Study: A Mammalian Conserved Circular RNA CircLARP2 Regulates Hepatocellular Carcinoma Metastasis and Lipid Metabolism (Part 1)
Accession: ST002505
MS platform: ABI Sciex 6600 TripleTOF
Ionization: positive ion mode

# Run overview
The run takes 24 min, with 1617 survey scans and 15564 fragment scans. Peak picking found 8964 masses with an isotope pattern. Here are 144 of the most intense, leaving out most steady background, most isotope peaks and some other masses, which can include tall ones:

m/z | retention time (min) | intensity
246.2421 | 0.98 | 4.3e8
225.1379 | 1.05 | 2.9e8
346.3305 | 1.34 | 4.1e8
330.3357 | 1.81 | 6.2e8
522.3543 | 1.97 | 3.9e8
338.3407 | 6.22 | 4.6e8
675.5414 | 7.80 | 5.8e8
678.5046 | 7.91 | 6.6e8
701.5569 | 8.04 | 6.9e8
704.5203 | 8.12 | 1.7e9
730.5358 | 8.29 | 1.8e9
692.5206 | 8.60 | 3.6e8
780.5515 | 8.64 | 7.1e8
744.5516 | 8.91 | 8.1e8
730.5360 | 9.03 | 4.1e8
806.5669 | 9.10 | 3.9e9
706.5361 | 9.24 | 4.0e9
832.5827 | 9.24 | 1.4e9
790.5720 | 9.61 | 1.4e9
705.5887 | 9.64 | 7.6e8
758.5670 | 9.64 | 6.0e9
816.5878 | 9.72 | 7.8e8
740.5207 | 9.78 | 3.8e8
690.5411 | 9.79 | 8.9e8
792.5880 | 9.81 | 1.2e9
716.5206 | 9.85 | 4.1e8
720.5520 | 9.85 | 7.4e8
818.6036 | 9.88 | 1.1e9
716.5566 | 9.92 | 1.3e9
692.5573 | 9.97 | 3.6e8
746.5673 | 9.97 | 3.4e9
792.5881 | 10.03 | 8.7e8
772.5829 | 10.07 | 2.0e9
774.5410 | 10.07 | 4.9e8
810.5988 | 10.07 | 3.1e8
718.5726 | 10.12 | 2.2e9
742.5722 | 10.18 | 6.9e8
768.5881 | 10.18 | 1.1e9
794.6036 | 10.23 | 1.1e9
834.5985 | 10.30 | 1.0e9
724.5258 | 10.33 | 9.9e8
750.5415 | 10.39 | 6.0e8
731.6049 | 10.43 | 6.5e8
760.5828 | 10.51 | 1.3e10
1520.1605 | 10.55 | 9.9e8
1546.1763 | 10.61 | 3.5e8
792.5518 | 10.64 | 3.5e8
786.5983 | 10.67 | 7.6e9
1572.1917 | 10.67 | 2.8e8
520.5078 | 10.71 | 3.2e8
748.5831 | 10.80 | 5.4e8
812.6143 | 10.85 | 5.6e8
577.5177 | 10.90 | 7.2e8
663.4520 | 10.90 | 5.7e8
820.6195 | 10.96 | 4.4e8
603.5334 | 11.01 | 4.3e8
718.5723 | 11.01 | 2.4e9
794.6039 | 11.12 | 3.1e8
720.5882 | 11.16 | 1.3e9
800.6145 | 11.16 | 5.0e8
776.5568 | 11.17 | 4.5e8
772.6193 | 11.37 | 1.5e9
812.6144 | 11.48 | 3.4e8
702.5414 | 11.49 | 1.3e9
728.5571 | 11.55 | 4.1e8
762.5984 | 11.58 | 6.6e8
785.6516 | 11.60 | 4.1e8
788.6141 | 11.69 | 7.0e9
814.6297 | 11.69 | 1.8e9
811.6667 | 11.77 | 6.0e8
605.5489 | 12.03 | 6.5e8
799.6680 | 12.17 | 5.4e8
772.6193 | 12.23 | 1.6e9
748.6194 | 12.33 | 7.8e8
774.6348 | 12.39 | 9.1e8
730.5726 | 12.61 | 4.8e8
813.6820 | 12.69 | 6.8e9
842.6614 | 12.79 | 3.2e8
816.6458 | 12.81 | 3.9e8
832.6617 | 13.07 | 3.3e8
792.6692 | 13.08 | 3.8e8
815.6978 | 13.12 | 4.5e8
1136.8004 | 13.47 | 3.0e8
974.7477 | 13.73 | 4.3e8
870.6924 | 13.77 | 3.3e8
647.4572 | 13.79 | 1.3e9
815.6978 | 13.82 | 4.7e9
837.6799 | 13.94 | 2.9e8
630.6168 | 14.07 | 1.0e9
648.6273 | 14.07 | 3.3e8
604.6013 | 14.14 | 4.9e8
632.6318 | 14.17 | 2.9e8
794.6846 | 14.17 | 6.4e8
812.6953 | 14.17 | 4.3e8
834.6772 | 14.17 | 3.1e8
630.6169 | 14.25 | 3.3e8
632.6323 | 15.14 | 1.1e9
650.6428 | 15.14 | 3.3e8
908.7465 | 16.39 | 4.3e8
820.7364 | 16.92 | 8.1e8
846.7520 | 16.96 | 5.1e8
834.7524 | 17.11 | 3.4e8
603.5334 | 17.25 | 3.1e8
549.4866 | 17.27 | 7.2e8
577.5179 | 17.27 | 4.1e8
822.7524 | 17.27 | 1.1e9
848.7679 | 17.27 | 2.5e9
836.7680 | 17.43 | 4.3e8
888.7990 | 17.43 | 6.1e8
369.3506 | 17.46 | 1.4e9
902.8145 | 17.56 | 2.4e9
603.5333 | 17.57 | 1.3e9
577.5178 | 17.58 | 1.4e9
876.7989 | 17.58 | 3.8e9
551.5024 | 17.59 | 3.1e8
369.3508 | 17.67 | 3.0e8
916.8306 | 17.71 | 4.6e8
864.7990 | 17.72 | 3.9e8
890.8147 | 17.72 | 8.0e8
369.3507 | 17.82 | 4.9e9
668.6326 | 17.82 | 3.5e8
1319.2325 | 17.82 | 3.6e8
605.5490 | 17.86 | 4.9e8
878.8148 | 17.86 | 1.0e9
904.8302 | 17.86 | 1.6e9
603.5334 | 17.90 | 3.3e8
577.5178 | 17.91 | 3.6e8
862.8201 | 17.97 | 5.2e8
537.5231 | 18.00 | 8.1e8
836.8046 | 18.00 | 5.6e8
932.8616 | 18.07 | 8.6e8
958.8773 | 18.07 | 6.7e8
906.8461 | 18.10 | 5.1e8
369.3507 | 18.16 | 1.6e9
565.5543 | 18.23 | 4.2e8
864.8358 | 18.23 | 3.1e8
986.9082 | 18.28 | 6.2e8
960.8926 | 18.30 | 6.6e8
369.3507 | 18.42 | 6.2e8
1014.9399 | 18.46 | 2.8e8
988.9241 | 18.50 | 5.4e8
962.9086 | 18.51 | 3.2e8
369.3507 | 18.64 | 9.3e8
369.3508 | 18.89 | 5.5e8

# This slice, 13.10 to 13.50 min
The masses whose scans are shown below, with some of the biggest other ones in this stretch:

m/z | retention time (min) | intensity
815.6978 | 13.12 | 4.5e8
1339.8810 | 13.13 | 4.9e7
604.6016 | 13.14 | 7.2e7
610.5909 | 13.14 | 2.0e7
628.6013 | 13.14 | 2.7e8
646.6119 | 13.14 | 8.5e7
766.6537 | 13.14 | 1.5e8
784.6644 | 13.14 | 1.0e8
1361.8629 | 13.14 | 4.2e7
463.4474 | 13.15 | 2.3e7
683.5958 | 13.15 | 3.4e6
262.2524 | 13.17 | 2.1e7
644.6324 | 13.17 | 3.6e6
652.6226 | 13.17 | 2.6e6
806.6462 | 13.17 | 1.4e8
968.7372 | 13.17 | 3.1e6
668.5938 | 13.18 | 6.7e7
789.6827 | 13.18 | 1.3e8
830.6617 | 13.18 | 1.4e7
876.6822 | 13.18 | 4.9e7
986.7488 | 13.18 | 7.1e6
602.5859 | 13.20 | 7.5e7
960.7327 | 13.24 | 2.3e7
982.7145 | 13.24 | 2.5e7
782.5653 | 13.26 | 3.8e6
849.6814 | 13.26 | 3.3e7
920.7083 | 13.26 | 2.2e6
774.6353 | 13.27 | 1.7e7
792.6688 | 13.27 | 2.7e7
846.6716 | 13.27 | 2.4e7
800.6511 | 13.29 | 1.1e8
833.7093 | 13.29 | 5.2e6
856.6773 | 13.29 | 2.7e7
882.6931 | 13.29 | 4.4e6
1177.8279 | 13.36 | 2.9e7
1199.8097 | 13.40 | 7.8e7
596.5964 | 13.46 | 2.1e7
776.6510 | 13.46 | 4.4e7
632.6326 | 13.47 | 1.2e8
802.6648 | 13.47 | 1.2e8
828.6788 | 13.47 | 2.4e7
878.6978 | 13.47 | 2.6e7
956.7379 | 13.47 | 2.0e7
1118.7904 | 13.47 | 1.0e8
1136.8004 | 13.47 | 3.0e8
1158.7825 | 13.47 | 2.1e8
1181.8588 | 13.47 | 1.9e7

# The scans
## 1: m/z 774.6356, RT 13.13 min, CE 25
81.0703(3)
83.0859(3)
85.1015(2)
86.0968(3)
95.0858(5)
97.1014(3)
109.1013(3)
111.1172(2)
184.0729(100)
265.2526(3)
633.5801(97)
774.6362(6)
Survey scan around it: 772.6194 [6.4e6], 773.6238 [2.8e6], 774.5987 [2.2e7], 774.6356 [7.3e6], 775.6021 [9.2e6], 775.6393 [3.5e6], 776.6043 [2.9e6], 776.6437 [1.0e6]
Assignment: C44H89NO7P+; most likely C44H88NO7P as [M+H]+. No structure assigned. Class: Glycerophospholipids.
Annotated peaks:
- 95.0858: C7H11+
- 184.0729: C5H15NO4P+
- 633.5801: C41H77O4+
- 774.6362: C44H89NO7P+ precursor

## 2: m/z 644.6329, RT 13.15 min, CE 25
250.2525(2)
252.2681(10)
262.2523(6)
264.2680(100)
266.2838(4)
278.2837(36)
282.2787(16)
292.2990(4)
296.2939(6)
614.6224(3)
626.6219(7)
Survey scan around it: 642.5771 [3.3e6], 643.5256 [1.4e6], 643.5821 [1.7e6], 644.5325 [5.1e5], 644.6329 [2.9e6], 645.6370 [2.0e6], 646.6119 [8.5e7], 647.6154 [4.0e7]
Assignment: Composition C43H82NO2+; not identified further.
Annotated peaks:
- 252.2681: C17H34N+
- 262.2523: C18H32N+
- 264.2680: C18H34N+
- 278.2837: C19H36N+
- 282.2787: C18H36NO+
- 626.6219: C43H80NO+ loss of H2O

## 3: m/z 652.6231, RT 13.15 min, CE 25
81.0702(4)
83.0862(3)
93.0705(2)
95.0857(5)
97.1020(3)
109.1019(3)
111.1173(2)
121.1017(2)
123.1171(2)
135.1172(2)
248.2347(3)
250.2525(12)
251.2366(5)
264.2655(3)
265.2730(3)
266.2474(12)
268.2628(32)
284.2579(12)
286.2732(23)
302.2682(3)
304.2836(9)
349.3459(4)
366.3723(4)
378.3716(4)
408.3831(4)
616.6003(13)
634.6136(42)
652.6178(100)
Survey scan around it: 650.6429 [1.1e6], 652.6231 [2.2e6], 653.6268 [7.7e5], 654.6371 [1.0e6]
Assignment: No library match. No formula scored well. Mass differences fit H2O to 634.6136. Fragments with one fitting formula: 121.1017 C9H13+, 95.0857 C7H11+, 81.0702 C6H9+.

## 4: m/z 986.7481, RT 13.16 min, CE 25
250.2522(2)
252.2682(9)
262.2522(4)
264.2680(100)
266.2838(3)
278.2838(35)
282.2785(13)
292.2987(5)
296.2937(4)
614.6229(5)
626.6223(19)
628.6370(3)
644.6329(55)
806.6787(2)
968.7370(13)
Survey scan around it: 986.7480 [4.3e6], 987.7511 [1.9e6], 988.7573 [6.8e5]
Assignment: C55H104NO13+; most likely C55H103NO13 as [M+H]+. No structure assigned.
Annotated peaks:
- 252.2682: C17H34N+
- 262.2522: C18H32N+
- 264.2680: C18H34N+
- 278.2838: C19H36N+
- 282.2785: C18H36NO+
- 614.6229: C42H80NO+
- 626.6223: C43H80NO+
- 644.6329: C43H82NO2+

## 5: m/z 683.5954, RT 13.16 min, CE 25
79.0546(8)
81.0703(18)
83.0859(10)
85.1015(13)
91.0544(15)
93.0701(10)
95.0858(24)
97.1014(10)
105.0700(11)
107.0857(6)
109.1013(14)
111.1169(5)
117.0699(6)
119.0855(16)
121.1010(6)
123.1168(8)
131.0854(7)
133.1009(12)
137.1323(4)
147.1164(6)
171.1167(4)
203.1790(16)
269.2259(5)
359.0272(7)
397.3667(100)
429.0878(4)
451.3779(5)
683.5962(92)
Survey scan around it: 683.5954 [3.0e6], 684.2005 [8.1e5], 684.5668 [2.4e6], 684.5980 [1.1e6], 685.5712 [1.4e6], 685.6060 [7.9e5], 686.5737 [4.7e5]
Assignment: Formula only (level 4): ion C45H79O4+; adduct uncertain.
Annotated peaks:
- 79.0546: C6H7+
- 81.0703: C6H9+
- 83.0859: C6H11+
- 85.1015: C6H13+
- 91.0544: C7H7+
- 93.0701: C7H9+
- 95.0858: C7H11+
- 97.1014: C7H13+
- 105.0700: C8H9+
- 107.0857: C8H11+
- 109.1013: C8H13+
- 111.1169: C8H15+
- 117.0699: C9H9+
- 119.0855: C9H11+
- 121.1010: C9H13+
- 123.1168: C9H15+
- 131.0854: C10H11+
- 133.1009: C10H13+
- 147.1164: C11H15+
- 203.1790: C15H23+
- 269.2259: C20H29+
- 397.3667: C25H49O3+
- 451.3779: C28H51O4+
- 683.5962: C45H79O4+ precursor

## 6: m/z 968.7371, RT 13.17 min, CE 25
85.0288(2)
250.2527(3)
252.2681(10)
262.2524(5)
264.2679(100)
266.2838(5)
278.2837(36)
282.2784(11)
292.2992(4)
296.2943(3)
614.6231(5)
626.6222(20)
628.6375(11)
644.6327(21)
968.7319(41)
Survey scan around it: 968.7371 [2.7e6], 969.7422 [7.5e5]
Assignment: Comes out with scan 4, and the two masses fit one molecule, C55H103NO13, as [M+H]+ there and [M+H-H2O]+ here. The ion is then C55H102NO12+.
Annotated peaks:
- 252.2681: C17H34N+
- 262.2524: C18H32N+
- 264.2679: C18H34N+
- 266.2838: C18H36N+
- 278.2837: C19H36N+
- 614.6231: C42H80NO+
- 626.6222: C43H80NO+
- 644.6327: C43H82NO2+
- 968.7319: C55H102NO12+ precursor

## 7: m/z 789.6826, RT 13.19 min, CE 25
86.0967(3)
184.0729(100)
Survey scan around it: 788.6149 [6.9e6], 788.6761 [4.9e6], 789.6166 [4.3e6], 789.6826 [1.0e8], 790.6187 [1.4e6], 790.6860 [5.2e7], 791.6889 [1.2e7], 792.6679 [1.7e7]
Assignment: C45H94N2O6P+; most likely C45H93N2O6P as [M+H]+. No structure assigned.
Annotated peaks:
- 184.0729: C5H15NO4P+

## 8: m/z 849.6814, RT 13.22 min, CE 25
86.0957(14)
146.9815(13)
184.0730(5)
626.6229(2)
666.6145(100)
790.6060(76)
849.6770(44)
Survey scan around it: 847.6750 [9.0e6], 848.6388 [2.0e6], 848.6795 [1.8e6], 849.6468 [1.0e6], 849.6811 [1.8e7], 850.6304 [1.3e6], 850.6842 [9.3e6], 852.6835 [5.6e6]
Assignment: Lipid SM 43:2;O2 (C48H95N2O6P, [M+Na]+); chains and positions are not fixed.
Annotated peaks:
- 86.0957: C5H12N+
- 146.9815: C2H5NaO4P+
- 666.6145: C43H81NNaO2+ loss of C5H14NO4P
- 849.6770: C48H95N2NaO6P+ precursor

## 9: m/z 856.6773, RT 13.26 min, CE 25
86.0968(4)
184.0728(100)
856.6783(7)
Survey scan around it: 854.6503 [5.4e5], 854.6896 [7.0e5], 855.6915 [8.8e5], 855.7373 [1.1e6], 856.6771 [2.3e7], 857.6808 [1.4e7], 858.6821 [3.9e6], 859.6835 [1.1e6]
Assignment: C49H95NO8P+; most likely C49H94NO8P as [M+H]+. No structure assigned. Class: Glycerophospholipids.
Annotated peaks:
- 184.0728: C5H15NO4P+
- 856.6783: C49H95NO8P+ precursor

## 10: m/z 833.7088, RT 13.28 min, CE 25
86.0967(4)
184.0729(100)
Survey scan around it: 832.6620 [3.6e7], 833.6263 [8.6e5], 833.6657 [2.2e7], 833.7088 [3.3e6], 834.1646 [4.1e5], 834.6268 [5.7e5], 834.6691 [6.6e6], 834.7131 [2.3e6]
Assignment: C47H98N2O7P+; most likely C47H97N2O7P as [M+H]+. No structure assigned. The spectrum may be mixed.
Annotated peaks:
- 86.0967: C5H12N+
- 184.0729: C5H15NO4P+

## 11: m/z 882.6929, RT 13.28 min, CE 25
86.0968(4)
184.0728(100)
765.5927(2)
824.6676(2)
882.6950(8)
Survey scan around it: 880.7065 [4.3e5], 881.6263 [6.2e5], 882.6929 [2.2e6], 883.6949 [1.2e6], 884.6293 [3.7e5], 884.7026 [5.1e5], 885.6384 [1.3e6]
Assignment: Ion formula probably C51H97NO8P+. Class: Glycerophospholipids.
Annotated peaks:
- 86.0968: C5H12N+
- 184.0728: C5H15NO4P+
- 882.6950: C51H97NO8P+ precursor

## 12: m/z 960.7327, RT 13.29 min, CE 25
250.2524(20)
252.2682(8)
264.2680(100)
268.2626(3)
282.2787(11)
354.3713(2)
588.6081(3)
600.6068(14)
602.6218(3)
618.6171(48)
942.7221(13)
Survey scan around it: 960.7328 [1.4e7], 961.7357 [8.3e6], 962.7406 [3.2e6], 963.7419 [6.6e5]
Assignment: C53H102NO13+; most likely C53H101NO13 as [M+H]+. No structure assigned. Class: Sphingolipids.
Annotated peaks:
- 250.2524: C17H32N+
- 252.2682: C17H34N+
- 264.2680: C18H34N+
- 282.2787: C18H36NO+
- 600.6068: C41H78NO+
- 618.6171: C41H80NO2+
- 942.7221: C53H100NO12+ loss of H2O

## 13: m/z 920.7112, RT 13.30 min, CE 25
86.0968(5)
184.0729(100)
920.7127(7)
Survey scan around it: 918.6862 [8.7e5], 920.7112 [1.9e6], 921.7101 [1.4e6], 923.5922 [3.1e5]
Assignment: Fragments are those of a phosphatidylcholine. Mass fits PC 46:5, C54H98NO8P, as [M+H]+. Only the total of carbons and double bonds is known.
Annotated peaks:
- 86.0968: C5H12N+
- 184.0729: C5H15NO4P+
- 920.7127: C54H99NO8P+ precursor

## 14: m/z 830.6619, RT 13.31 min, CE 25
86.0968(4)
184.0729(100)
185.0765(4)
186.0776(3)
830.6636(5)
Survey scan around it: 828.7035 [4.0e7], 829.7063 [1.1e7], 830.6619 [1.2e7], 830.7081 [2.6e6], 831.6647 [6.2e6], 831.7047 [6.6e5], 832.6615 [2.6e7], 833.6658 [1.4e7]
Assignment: [M+H]+ of PC 39:1, C47H92NO8P (rule-based lipid annotation).
Annotated peaks:
- 184.0729: C5H15NO4P+
- 830.6636: C47H93NO8P+ precursor

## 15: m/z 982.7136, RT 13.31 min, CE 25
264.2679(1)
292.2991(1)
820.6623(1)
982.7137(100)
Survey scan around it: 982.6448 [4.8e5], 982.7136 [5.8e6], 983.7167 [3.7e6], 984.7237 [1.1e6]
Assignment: Appears at about the same time as scan 12, and together they fit one molecule, C53H101NO13, as [M+H]+ there and [M+Na]+ here. Lipid Hex2Cer 41:1;O2 (C53H101NO13, [M+Na]+); chains and positions are not fixed. Another ion of the same compound would help confirm this.
Annotated peaks:
- 264.2679: C18H34N+
- 292.2991: C20H38N+
- 820.6623: C47H91NNaO8+ loss of C6H10O5
- 982.7137: C53H101NNaO13+ precursor

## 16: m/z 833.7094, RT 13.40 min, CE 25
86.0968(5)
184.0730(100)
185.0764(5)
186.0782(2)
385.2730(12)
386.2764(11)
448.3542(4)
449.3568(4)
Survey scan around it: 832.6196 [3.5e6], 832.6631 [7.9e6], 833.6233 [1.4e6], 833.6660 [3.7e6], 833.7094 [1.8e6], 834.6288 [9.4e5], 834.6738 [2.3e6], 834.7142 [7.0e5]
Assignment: C47H98N2O7P+; most likely C47H97N2O7P as [M+H]+. No structure assigned. The spectrum may be mixed.
Annotated peaks:
- 86.0968: C5H12N+
- 184.0730: C5H15NO4P+
- 385.2730: C25H37O3+

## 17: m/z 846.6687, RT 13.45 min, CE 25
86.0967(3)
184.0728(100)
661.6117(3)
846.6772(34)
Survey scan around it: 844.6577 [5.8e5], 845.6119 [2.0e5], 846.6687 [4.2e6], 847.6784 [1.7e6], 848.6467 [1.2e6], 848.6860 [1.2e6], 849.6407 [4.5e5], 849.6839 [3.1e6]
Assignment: Ion formula probably C49H94NNaO6P+. Another ion of the same compound would help confirm this.

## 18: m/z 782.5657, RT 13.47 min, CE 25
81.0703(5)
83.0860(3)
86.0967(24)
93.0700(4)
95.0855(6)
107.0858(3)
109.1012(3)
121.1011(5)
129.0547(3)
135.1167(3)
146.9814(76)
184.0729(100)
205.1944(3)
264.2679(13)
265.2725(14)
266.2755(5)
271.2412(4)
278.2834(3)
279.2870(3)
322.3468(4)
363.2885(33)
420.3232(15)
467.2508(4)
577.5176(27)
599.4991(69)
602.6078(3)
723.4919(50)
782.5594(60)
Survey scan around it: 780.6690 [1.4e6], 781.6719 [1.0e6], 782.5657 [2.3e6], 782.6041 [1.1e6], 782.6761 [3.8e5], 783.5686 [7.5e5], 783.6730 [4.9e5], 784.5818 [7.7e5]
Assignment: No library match. No formula scored well. Fragments with one fitting formula: 95.0855 C7H11+, 86.0967 C5H12N+.

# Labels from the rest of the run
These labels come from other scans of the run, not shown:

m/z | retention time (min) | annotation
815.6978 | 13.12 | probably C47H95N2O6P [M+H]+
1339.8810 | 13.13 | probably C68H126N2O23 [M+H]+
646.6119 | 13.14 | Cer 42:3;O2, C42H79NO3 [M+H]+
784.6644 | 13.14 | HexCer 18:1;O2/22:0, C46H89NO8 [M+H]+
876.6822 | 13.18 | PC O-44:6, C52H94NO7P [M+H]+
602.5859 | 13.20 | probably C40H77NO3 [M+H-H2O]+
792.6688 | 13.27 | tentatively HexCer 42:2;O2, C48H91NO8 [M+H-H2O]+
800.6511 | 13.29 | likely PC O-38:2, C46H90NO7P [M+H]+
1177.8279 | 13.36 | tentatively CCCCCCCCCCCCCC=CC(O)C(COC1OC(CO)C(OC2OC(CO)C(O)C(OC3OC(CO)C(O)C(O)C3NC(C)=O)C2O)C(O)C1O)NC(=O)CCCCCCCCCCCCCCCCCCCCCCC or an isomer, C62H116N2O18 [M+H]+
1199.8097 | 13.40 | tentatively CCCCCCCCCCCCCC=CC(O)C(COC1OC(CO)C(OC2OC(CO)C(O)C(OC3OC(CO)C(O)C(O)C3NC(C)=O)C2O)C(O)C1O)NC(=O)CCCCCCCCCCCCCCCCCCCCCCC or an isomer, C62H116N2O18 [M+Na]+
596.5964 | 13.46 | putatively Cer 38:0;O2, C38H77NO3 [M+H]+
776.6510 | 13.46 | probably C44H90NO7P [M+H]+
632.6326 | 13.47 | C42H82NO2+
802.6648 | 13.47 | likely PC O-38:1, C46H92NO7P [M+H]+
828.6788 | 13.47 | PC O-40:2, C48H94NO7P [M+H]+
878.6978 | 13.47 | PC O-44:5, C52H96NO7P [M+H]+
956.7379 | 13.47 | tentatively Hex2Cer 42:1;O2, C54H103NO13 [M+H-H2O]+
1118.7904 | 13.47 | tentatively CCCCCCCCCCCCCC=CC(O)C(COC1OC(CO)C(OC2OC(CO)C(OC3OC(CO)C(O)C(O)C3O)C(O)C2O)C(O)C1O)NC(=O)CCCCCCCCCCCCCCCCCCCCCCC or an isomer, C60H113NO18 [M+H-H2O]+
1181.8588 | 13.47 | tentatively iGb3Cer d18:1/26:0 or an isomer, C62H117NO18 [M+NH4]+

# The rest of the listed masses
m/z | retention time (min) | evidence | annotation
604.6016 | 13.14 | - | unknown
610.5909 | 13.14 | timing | probably [M+H-2H2O]+ of the molecule that gives 646.6119 (Cer 42:3;O2)
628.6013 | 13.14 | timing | probably [M+H-H2O]+ of the molecule that gives 646.6119 (Cer 42:3;O2)
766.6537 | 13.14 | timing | probably [M+H-H2O]+ of the molecule that gives 784.6644 (HexCer 18:1;O2/22:0)
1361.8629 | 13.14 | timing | probably [M+Na]+ of the molecule that gives 1339.8810 (C68H126N2O23)
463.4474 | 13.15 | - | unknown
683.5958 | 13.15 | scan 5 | C45H79O4+
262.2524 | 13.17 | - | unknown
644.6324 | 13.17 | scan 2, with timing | C43H82NO2+, probably an in-source fragment of the molecule that gives 986.7488 (C55H103NO13)
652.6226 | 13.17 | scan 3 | unknown
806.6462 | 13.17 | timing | probably [M+Na]+ of the molecule that gives 784.6644 (HexCer 18:1;O2/22:0)
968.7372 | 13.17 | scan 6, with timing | probably [M+H-H2O]+ of the molecule that gives 986.7488 (C55H103NO13)
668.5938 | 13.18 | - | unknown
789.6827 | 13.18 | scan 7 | probably C45H93N2O6P [M+H]+
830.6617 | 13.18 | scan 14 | PC 39:1, C47H92NO8P [M+H]+
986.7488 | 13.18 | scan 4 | probably C55H103NO13 [M+H]+
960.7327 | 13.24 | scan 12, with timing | probably [M+H]+ of the molecule that gives 982.7145 (likely Hex2Cer 41:1;O2)
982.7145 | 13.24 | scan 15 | likely Hex2Cer 41:1;O2, C53H101NO13 [M+Na]+
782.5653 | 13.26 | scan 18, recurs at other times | unknown (perhaps background, or a peak's tail)
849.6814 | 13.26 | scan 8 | SM 43:2;O2, C48H95N2O6P [M+Na]+
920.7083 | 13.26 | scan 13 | PC 46:5, C54H98NO8P [M+H]+
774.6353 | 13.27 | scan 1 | probably C44H88NO7P [M+H]+
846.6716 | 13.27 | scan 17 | tentatively C49H94NNaO6P+
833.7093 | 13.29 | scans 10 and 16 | probably C47H97N2O7P [M+H]+ (the spectrum may be mixed)
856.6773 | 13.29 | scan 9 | probably C49H94NO8P [M+H]+
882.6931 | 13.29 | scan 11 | tentatively C51H97NO8P+
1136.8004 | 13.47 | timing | probably [M+H]+ of the molecule that gives 1118.7904 (C60H113NO18)
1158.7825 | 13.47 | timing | probably [M+Na]+ of the molecule that gives 1118.7904 (C60H113NO18)

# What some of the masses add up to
- At 13.13 min, 2 masses probably come from one molecule, C68H126N2O23: 1339.8810 [M+H]+ and 1361.8629 [M+Na]+.
- At 13.14 min, 3 masses probably come from one molecule, HexCer 18:1;O2/22:0 (C46H89NO8): 784.6644 [M+H]+, 806.6462 [M+Na]+ and 766.6537 [M+H-H2O]+.
- At 13.14 min, 3 masses probably come from one molecule, Cer 42:3;O2 (C42H79NO3): 646.6119 [M+H]+, 628.6013 [M+H-H2O]+ and 610.5909 [M+H-2H2O]+.
- At 13.18 min, 3 masses probably come from one molecule, C55H103NO13: 986.7488 [M+H]+, 968.7372 [M+H-H2O]+ and 644.6324 fragment.
- At 13.24 min, 2 masses probably come from one molecule, likely Hex2Cer 41:1;O2 (C53H101NO13): 982.7145 [M+Na]+ and 960.7327 [M+H]+.
- At 13.47 min, 3 masses probably come from one molecule, tentatively CCCCCCCCCCCCCC=CC(O)C(COC1OC(CO)C(OC2OC(CO)C(OC3OC(CO)C(O)C(O)C3O)C(O)C2O)C(O)C1O)NC(=O)CCCCCCCCCCCCCCCCCCCCCCC or an isomer (C60H113NO18): 1118.7904 [M+H-H2O]+, 1136.8004 [M+H]+ and 1158.7825 [M+Na]+.